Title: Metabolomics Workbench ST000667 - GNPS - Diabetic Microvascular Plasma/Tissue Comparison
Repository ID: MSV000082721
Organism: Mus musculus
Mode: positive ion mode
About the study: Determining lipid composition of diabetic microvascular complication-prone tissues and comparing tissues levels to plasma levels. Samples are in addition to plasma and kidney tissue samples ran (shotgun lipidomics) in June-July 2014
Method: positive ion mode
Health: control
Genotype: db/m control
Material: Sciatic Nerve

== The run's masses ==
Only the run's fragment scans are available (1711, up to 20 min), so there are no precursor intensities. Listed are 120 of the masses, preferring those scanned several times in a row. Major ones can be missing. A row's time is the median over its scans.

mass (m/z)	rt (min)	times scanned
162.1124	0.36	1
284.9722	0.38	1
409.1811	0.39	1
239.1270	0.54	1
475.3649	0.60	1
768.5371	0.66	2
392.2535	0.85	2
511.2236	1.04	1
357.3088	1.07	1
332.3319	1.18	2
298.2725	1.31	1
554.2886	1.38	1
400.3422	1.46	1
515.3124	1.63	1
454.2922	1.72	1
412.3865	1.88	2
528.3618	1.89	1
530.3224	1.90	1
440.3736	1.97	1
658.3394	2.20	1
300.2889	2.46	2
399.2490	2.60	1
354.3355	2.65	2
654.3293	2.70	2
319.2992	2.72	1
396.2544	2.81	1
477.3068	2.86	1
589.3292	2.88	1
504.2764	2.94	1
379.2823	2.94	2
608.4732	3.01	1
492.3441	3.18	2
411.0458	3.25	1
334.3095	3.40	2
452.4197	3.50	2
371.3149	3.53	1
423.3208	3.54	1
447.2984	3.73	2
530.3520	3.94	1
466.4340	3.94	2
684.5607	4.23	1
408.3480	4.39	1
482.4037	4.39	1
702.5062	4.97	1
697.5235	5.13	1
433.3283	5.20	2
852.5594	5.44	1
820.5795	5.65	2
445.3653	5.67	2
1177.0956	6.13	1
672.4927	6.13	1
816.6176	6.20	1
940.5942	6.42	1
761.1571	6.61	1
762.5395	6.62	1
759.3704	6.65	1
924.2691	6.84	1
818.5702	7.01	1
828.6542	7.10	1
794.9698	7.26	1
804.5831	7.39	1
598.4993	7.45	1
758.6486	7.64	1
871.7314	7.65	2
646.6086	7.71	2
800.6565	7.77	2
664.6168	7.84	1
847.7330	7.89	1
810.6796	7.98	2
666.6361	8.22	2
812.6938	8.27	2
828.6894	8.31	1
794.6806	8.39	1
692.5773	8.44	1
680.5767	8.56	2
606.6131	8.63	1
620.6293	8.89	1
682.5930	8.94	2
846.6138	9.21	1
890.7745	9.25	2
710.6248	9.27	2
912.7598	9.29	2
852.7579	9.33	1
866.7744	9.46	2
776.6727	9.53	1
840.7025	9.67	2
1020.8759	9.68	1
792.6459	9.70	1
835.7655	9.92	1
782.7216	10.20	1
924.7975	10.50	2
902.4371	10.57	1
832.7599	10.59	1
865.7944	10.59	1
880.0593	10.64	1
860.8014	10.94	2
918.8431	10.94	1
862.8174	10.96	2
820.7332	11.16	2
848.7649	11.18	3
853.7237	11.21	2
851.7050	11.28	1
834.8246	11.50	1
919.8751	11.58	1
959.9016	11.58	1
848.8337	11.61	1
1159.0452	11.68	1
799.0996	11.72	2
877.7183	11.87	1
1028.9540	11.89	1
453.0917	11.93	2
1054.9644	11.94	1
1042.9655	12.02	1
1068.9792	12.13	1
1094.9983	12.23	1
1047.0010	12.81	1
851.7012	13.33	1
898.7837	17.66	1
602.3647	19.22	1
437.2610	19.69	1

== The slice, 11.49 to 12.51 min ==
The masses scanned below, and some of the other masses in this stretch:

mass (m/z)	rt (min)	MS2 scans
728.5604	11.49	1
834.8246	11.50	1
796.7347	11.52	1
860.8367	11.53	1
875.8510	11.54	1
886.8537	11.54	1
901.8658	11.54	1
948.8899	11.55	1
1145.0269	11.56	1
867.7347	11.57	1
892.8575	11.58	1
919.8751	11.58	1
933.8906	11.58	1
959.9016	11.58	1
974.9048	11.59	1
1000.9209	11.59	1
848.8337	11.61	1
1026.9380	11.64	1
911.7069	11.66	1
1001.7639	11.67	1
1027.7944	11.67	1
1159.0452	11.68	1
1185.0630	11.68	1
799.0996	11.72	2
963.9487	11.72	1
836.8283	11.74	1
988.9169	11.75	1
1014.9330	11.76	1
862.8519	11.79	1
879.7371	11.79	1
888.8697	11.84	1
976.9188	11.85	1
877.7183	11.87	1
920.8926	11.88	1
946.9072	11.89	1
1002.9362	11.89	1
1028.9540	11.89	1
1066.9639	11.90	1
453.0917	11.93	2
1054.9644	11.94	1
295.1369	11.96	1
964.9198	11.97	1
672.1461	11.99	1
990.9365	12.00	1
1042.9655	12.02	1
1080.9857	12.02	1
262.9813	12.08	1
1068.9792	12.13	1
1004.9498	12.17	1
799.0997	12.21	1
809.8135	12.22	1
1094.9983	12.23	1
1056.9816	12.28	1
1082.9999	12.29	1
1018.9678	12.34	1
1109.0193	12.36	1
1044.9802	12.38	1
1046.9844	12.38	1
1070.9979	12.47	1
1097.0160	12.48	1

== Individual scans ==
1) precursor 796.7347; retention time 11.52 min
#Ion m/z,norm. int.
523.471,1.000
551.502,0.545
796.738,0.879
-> Likely formula C49H94O6 ([M+NH4]+, ion C49H98NO6+). (p = 0.97). Likely class: Glycerolipids.
Assigned peaks: 523.471 = C33H63O4+; 551.502 = C35H67O4+; 796.738 = precursor

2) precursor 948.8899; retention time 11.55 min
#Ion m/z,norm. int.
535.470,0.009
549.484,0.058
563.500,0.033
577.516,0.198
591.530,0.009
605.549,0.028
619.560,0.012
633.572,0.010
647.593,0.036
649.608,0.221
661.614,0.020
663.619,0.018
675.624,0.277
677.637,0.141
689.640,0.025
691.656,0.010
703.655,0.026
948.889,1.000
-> Formula only (level 4): ion C60H118NO6+; adduct uncertain.
Assigned peaks: 563.500 = C36H67O4+; 605.549 = C39H73O4+; 661.614 = C43H81O4+; 948.889 = precursor

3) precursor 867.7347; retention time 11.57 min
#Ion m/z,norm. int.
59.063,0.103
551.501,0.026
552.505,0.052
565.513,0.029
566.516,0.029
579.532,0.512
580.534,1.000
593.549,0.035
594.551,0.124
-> Ion formula probably C56H99O6+.

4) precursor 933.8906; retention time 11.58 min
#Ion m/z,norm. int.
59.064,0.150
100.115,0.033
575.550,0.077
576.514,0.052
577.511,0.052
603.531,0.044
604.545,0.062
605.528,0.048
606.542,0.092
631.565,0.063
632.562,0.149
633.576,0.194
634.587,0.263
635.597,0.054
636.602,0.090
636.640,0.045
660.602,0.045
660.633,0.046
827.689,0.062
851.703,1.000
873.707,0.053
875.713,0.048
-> Ion formula probably C59H117N2O5+. Another ion of the same compound would help confirm this.

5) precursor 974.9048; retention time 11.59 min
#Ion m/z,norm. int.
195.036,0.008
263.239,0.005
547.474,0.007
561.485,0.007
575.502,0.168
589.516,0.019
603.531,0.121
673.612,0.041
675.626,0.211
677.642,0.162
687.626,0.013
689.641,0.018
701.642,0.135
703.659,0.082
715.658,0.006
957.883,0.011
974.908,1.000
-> Lipid: TG 59:2 (C62H116O6, [M+NH4]+). Sum composition; the individual chains are not resolved.
Assigned peaks: 575.502 = C37H67O4+; 589.516 = C38H69O4+; 673.612 = C44H81O4+; 675.626 = C44H83O4+; 677.642 = C44H85O4+; 687.626 = C45H83O4+; 689.641 = C45H85O4+; 701.642 = C46H85O4+; 703.659 = C46H87O4+; 957.883 = C62H117O6+; 974.908 = precursor

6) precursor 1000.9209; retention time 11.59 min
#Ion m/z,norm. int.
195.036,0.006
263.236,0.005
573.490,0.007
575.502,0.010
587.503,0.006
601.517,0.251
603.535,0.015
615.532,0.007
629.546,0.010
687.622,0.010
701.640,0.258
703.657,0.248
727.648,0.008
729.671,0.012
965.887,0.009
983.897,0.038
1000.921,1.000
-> [M+NH4]+ of TG 61:3, C64H118O6 (rule-based lipid annotation).
Assigned peaks: 575.502 = C37H67O4+; 601.517 = C39H69O4+; 603.535 = C39H71O4+; 703.657 = C46H87O4+; 983.897 = C64H119O6+; 1000.921 = precursor

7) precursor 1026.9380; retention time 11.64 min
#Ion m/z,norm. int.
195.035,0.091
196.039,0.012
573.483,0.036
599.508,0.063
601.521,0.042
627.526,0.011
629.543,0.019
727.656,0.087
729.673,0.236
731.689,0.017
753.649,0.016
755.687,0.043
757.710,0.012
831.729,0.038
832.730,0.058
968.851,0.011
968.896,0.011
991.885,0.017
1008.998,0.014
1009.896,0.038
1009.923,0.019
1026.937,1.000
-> Ion formula probably C66H124NO6+.
Assigned peaks: 599.508 = C39H67O4+; 601.521 = C39H69O4+; 729.673 = C48H89O4+; 731.689 = C48H91O4+; 755.687 = C50H91O4+; 757.710 = C50H93O4+; 831.729 = C52H97NO6+•; 968.896 = C63H118NO5+; 1009.923 = C66H121O6+; 1026.937 = precursor

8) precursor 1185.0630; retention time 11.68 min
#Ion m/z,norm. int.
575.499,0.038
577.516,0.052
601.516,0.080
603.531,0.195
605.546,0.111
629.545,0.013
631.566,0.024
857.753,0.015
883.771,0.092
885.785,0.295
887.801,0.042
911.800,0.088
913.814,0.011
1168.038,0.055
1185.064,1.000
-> Ion formula probably C75H140NO8+. What was isolated is the M+2 isotope of that ion. (p = 0.74)

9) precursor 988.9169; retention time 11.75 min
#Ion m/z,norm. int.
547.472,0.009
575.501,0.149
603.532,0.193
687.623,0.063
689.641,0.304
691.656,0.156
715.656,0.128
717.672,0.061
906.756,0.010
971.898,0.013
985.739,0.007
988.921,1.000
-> Lipid: TG 60:2 (C63H118O6, [M+NH4]+).
Assigned peaks: 575.501 = C37H67O4+; 603.532 = C39H71O4+; 689.641 = C45H85O4+; 691.656 = C45H87O4+; 715.656 = C47H87O4+; 717.672 = C47H89O4+; 971.898 = C63H119O6+; 988.921 = precursor

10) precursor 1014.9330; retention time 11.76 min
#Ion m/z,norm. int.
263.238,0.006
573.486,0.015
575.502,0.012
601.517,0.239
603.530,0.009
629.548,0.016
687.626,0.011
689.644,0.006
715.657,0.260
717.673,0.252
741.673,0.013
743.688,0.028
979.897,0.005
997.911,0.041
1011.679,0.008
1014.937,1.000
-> Level 3: TG 62:3 | C65H120O6 | [M+NH4]+.
Assigned peaks: 573.486 = C37H65O4+; 575.502 = C37H67O4+; 601.517 = C39H69O4+; 629.548 = C41H73O4+; 687.626 = C45H83O4+; 715.657 = C47H87O4+; 717.673 = C47H89O4+; 741.673 = C49H89O4+; 743.688 = C49H91O4+; 997.911 = C65H121O6+; 1014.937 = precursor

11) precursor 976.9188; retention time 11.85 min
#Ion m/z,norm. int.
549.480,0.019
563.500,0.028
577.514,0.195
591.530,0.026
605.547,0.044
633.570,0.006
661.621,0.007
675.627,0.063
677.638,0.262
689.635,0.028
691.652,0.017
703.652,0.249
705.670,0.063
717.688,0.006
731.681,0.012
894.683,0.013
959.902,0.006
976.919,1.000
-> Level 4: C62H122NO6+.
Assigned peaks: 563.500 = C36H67O4+; 605.547 = C39H73O4+; 675.627 = C44H83O4+; 689.635 = C44H83NO4+•; 703.652 = C45H85NO4+•; 976.919 = precursor

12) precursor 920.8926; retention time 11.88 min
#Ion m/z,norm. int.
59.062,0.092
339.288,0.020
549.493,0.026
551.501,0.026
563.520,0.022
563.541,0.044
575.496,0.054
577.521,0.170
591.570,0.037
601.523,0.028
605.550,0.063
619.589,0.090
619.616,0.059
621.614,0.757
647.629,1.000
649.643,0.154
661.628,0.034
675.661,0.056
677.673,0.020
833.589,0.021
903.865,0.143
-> Ion formula C59H118NO5+; adduct and structure open. This scan alone may not settle the call.

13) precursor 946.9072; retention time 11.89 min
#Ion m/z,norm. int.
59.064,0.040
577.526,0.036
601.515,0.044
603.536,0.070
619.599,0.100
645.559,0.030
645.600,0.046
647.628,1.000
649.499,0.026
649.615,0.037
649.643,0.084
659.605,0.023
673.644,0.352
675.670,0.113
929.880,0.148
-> Ion formula C61H120NO5+; adduct and structure open. (p = 0.97). Likely class: Glycerolipids. This scan alone may not settle the call.
Assigned peaks: 619.599 = C41H79O3+; 675.670 = C45H87O3+

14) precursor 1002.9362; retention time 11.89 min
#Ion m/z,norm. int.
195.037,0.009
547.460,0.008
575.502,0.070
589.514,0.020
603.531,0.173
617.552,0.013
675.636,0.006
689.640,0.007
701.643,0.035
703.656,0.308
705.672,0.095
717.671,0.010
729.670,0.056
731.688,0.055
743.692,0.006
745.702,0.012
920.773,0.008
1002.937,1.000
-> Lipid: TG 61:2 (C64H120O6, [M+NH4]+).
Assigned peaks: 575.502 = C37H67O4+; 617.552 = C40H73O4+; 701.643 = C46H85O4+; 705.672 = C46H89O4+; 729.670 = C47H87NO4+•; 731.688 = C48H91O4+; 1002.937 = precursor

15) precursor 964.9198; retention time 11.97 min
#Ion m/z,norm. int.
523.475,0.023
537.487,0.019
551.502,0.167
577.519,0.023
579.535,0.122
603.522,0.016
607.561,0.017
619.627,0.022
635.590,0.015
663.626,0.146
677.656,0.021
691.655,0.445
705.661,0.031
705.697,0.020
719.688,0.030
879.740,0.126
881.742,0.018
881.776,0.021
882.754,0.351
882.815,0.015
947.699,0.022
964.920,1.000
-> Level 3: TG 58:0 | C61H118O6 | [M+NH4]+.
Assigned peaks: 537.487 = C34H65O4+; 551.502 = C35H67O4+; 579.535 = C37H71O4+; 663.626 = C43H83O4+; 719.688 = C47H91O4+; 964.920 = precursor

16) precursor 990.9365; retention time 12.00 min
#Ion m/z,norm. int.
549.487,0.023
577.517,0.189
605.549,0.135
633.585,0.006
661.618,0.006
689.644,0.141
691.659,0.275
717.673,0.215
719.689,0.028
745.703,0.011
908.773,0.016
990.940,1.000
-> Level 3: TG 60:1 | C63H120O6 | [M+NH4]+.
Assigned peaks: 549.487 = C35H65O4+; 577.517 = C37H69O4+; 605.549 = C39H73O4+; 689.644 = C45H85O4+; 691.659 = C45H87O4+; 717.673 = C47H89O4+; 719.689 = C47H91O4+; 745.703 = C49H93O4+; 990.940 = precursor

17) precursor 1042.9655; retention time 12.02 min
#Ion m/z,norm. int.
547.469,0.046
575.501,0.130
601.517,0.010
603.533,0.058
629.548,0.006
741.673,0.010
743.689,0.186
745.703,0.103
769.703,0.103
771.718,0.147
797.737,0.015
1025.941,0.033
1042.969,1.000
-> Ion formula probably C67H128NO6+.
Assigned peaks: 575.501 = C37H67O4+; 601.517 = C39H69O4+; 603.533 = C39H71O4+; 741.673 = C49H89O4+; 743.689 = C49H91O4+; 745.703 = C49H93O4+; 769.703 = C51H93O4+; 771.718 = C51H95O4+; 797.737 = C53H97O4+; 1042.969 = precursor

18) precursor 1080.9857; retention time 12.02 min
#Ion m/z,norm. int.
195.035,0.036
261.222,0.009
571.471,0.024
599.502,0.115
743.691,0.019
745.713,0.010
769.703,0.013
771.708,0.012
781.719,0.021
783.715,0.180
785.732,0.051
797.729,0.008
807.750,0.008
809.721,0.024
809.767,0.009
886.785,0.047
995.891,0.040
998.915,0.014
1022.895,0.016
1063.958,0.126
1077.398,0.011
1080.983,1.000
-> Ion formula C70H130NO6+; adduct and structure open. (p = 0.92). Likely class: Glycerolipids.
Assigned peaks: 261.222 = C18H29O+; 599.502 = C39H67O4+; 743.691 = C49H91O4+; 745.713 = C49H93O4+; 769.703 = C51H93O4+; 783.715 = C51H93NO4+•; 785.732 = C51H95NO4+•; 807.750 = C51H99O6+; 809.721 = C53H95NO4+•; 809.767 = C51H101O6+; 886.785 = C56H104NO6+; 995.891 = C64H117NO6+•; 998.915 = C64H120NO6+; 1063.958 = C70H127O6+; 1080.983 = precursor

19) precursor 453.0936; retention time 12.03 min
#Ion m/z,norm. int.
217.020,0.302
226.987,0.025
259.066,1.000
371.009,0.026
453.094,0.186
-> Formula candidates: C19H21N2O9S+ 0.20. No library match.

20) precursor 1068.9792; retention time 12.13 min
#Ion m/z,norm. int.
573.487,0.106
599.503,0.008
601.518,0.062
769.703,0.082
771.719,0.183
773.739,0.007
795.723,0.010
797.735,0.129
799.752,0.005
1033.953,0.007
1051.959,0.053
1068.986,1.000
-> Likely formula C69H126O6 ([M+NH4]+, ion C69H130NO6+). (p = 0.97). Likely class: Glycerolipids.
Assigned peaks: 599.503 = C39H67O4+; 601.518 = C39H69O4+; 769.703 = C51H93O4+; 771.719 = C51H95O4+; 773.739 = C51H97O4+; 795.723 = C53H95O4+; 797.735 = C53H97O4+; 1051.959 = C69H127O6+; 1068.986 = precursor

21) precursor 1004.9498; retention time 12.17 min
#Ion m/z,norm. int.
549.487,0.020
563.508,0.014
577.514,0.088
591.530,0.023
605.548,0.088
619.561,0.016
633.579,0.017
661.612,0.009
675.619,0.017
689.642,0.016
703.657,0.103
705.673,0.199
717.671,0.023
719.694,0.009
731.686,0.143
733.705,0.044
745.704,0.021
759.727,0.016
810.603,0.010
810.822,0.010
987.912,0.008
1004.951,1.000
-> Level 3: TG 61:1 | C64H122O6 | [M+NH4]+.
Assigned peaks: 563.508 = C36H67O4+; 605.548 = C39H73O4+; 633.579 = C41H77O4+; 661.612 = C43H81O4+; 689.642 = C45H85O4+; 703.657 = C46H87O4+; 705.673 = C46H89O4+; 719.694 = C47H91O4+; 733.705 = C48H93O4+; 745.704 = C49H93O4+; 759.727 = C50H95O4+; 1004.951 = precursor

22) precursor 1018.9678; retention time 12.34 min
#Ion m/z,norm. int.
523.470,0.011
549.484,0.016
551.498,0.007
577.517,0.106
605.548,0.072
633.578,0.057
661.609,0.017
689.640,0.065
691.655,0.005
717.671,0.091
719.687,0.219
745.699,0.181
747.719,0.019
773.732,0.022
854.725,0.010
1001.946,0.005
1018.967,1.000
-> Ion formula C65H128NO6+; adduct and structure open. (p = 0.99). Likely class: Glycerolipids.
Assigned peaks: 577.517 = C37H69O4+; 605.548 = C39H73O4+; 689.640 = C45H85O4+; 745.699 = C48H91NO4+•; 747.719 = C49H95O4+; 1018.967 = precursor

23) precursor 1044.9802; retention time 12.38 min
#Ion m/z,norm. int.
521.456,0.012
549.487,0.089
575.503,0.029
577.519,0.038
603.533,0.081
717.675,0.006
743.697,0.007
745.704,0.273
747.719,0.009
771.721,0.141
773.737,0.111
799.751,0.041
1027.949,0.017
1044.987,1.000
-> Ion formula probably C67H130NO6+.
Assigned peaks: 575.503 = C37H67O4+; 577.519 = C37H69O4+; 603.533 = C39H71O4+; 745.704 = C49H93O4+; 771.721 = C51H95O4+; 773.737 = C51H97O4+; 799.751 = C53H99O4+; 1044.987 = precursor

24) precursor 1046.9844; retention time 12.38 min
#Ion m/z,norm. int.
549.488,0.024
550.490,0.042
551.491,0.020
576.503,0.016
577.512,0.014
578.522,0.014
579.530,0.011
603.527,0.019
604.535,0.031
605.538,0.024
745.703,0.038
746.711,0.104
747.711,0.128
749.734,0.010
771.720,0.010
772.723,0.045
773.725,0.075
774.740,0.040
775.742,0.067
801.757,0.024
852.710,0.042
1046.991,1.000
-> Ion formula probably C67H130NO6+. What was isolated is the M+2 isotope of that ion. (p = 0.80)

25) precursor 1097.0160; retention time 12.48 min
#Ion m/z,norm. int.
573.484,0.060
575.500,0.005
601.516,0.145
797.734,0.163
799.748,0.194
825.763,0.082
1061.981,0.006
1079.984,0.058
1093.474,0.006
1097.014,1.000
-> Ion formula C71H134NO6+; adduct and structure open. (p = 0.98). Likely class: Glycerolipids.
Assigned peaks: 797.734 = C53H97O4+; 799.748 = C52H97NO4+•; 825.763 = C54H99NO4+•; 1097.014 = precursor

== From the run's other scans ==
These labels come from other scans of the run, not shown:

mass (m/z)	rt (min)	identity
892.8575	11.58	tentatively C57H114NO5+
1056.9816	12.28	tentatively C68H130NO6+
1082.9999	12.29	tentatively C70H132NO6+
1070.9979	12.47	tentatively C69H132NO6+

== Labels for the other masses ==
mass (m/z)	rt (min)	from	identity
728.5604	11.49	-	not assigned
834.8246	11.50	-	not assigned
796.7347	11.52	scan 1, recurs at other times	probably C49H94O6 [M+NH4]+ (perhaps background, or a peak's tail)
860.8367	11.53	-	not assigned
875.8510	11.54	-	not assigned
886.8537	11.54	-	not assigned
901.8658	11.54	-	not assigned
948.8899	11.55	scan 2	C60H118NO6+
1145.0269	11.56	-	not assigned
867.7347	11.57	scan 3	tentatively C56H99O6+
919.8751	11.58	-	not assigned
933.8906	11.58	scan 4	tentatively C59H117N2O5+
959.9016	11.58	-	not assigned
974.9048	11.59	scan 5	TG 59:2, C62H116O6 [M+NH4]+
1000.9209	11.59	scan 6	TG 61:3, C64H118O6 [M+NH4]+
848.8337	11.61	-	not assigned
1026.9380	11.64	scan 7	tentatively C66H124NO6+
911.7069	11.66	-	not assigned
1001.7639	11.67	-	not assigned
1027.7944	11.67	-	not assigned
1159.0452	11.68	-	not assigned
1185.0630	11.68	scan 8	perhaps an isotope peak of C75H140NO8+
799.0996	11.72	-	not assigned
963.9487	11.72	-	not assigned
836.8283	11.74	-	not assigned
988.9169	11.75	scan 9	TG 60:2, C63H118O6 [M+NH4]+
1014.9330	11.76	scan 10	TG 62:3, C65H120O6 [M+NH4]+
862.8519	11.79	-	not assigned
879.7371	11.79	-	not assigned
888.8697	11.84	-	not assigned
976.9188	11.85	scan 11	C62H122NO6+
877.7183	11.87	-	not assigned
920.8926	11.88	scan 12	probably C59H118NO5+
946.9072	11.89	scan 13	probably C61H120NO5+
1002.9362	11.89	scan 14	TG 61:2, C64H120O6 [M+NH4]+
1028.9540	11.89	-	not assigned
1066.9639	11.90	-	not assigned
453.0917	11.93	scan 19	not assigned
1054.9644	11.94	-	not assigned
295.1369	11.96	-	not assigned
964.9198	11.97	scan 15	TG 58:0, C61H118O6 [M+NH4]+
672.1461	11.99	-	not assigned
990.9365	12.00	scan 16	TG 60:1, C63H120O6 [M+NH4]+
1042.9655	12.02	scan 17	tentatively C67H128NO6+
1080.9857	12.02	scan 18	C70H130NO6+
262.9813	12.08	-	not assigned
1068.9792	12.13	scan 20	probably C69H126O6 [M+NH4]+
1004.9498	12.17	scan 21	TG 61:1, C64H122O6 [M+NH4]+
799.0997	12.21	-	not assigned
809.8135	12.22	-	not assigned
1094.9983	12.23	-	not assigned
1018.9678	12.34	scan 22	C65H128NO6+
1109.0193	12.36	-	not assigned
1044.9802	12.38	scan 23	tentatively C67H130NO6+
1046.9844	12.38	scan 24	perhaps an isotope peak of C67H130NO6+
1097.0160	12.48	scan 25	C71H134NO6+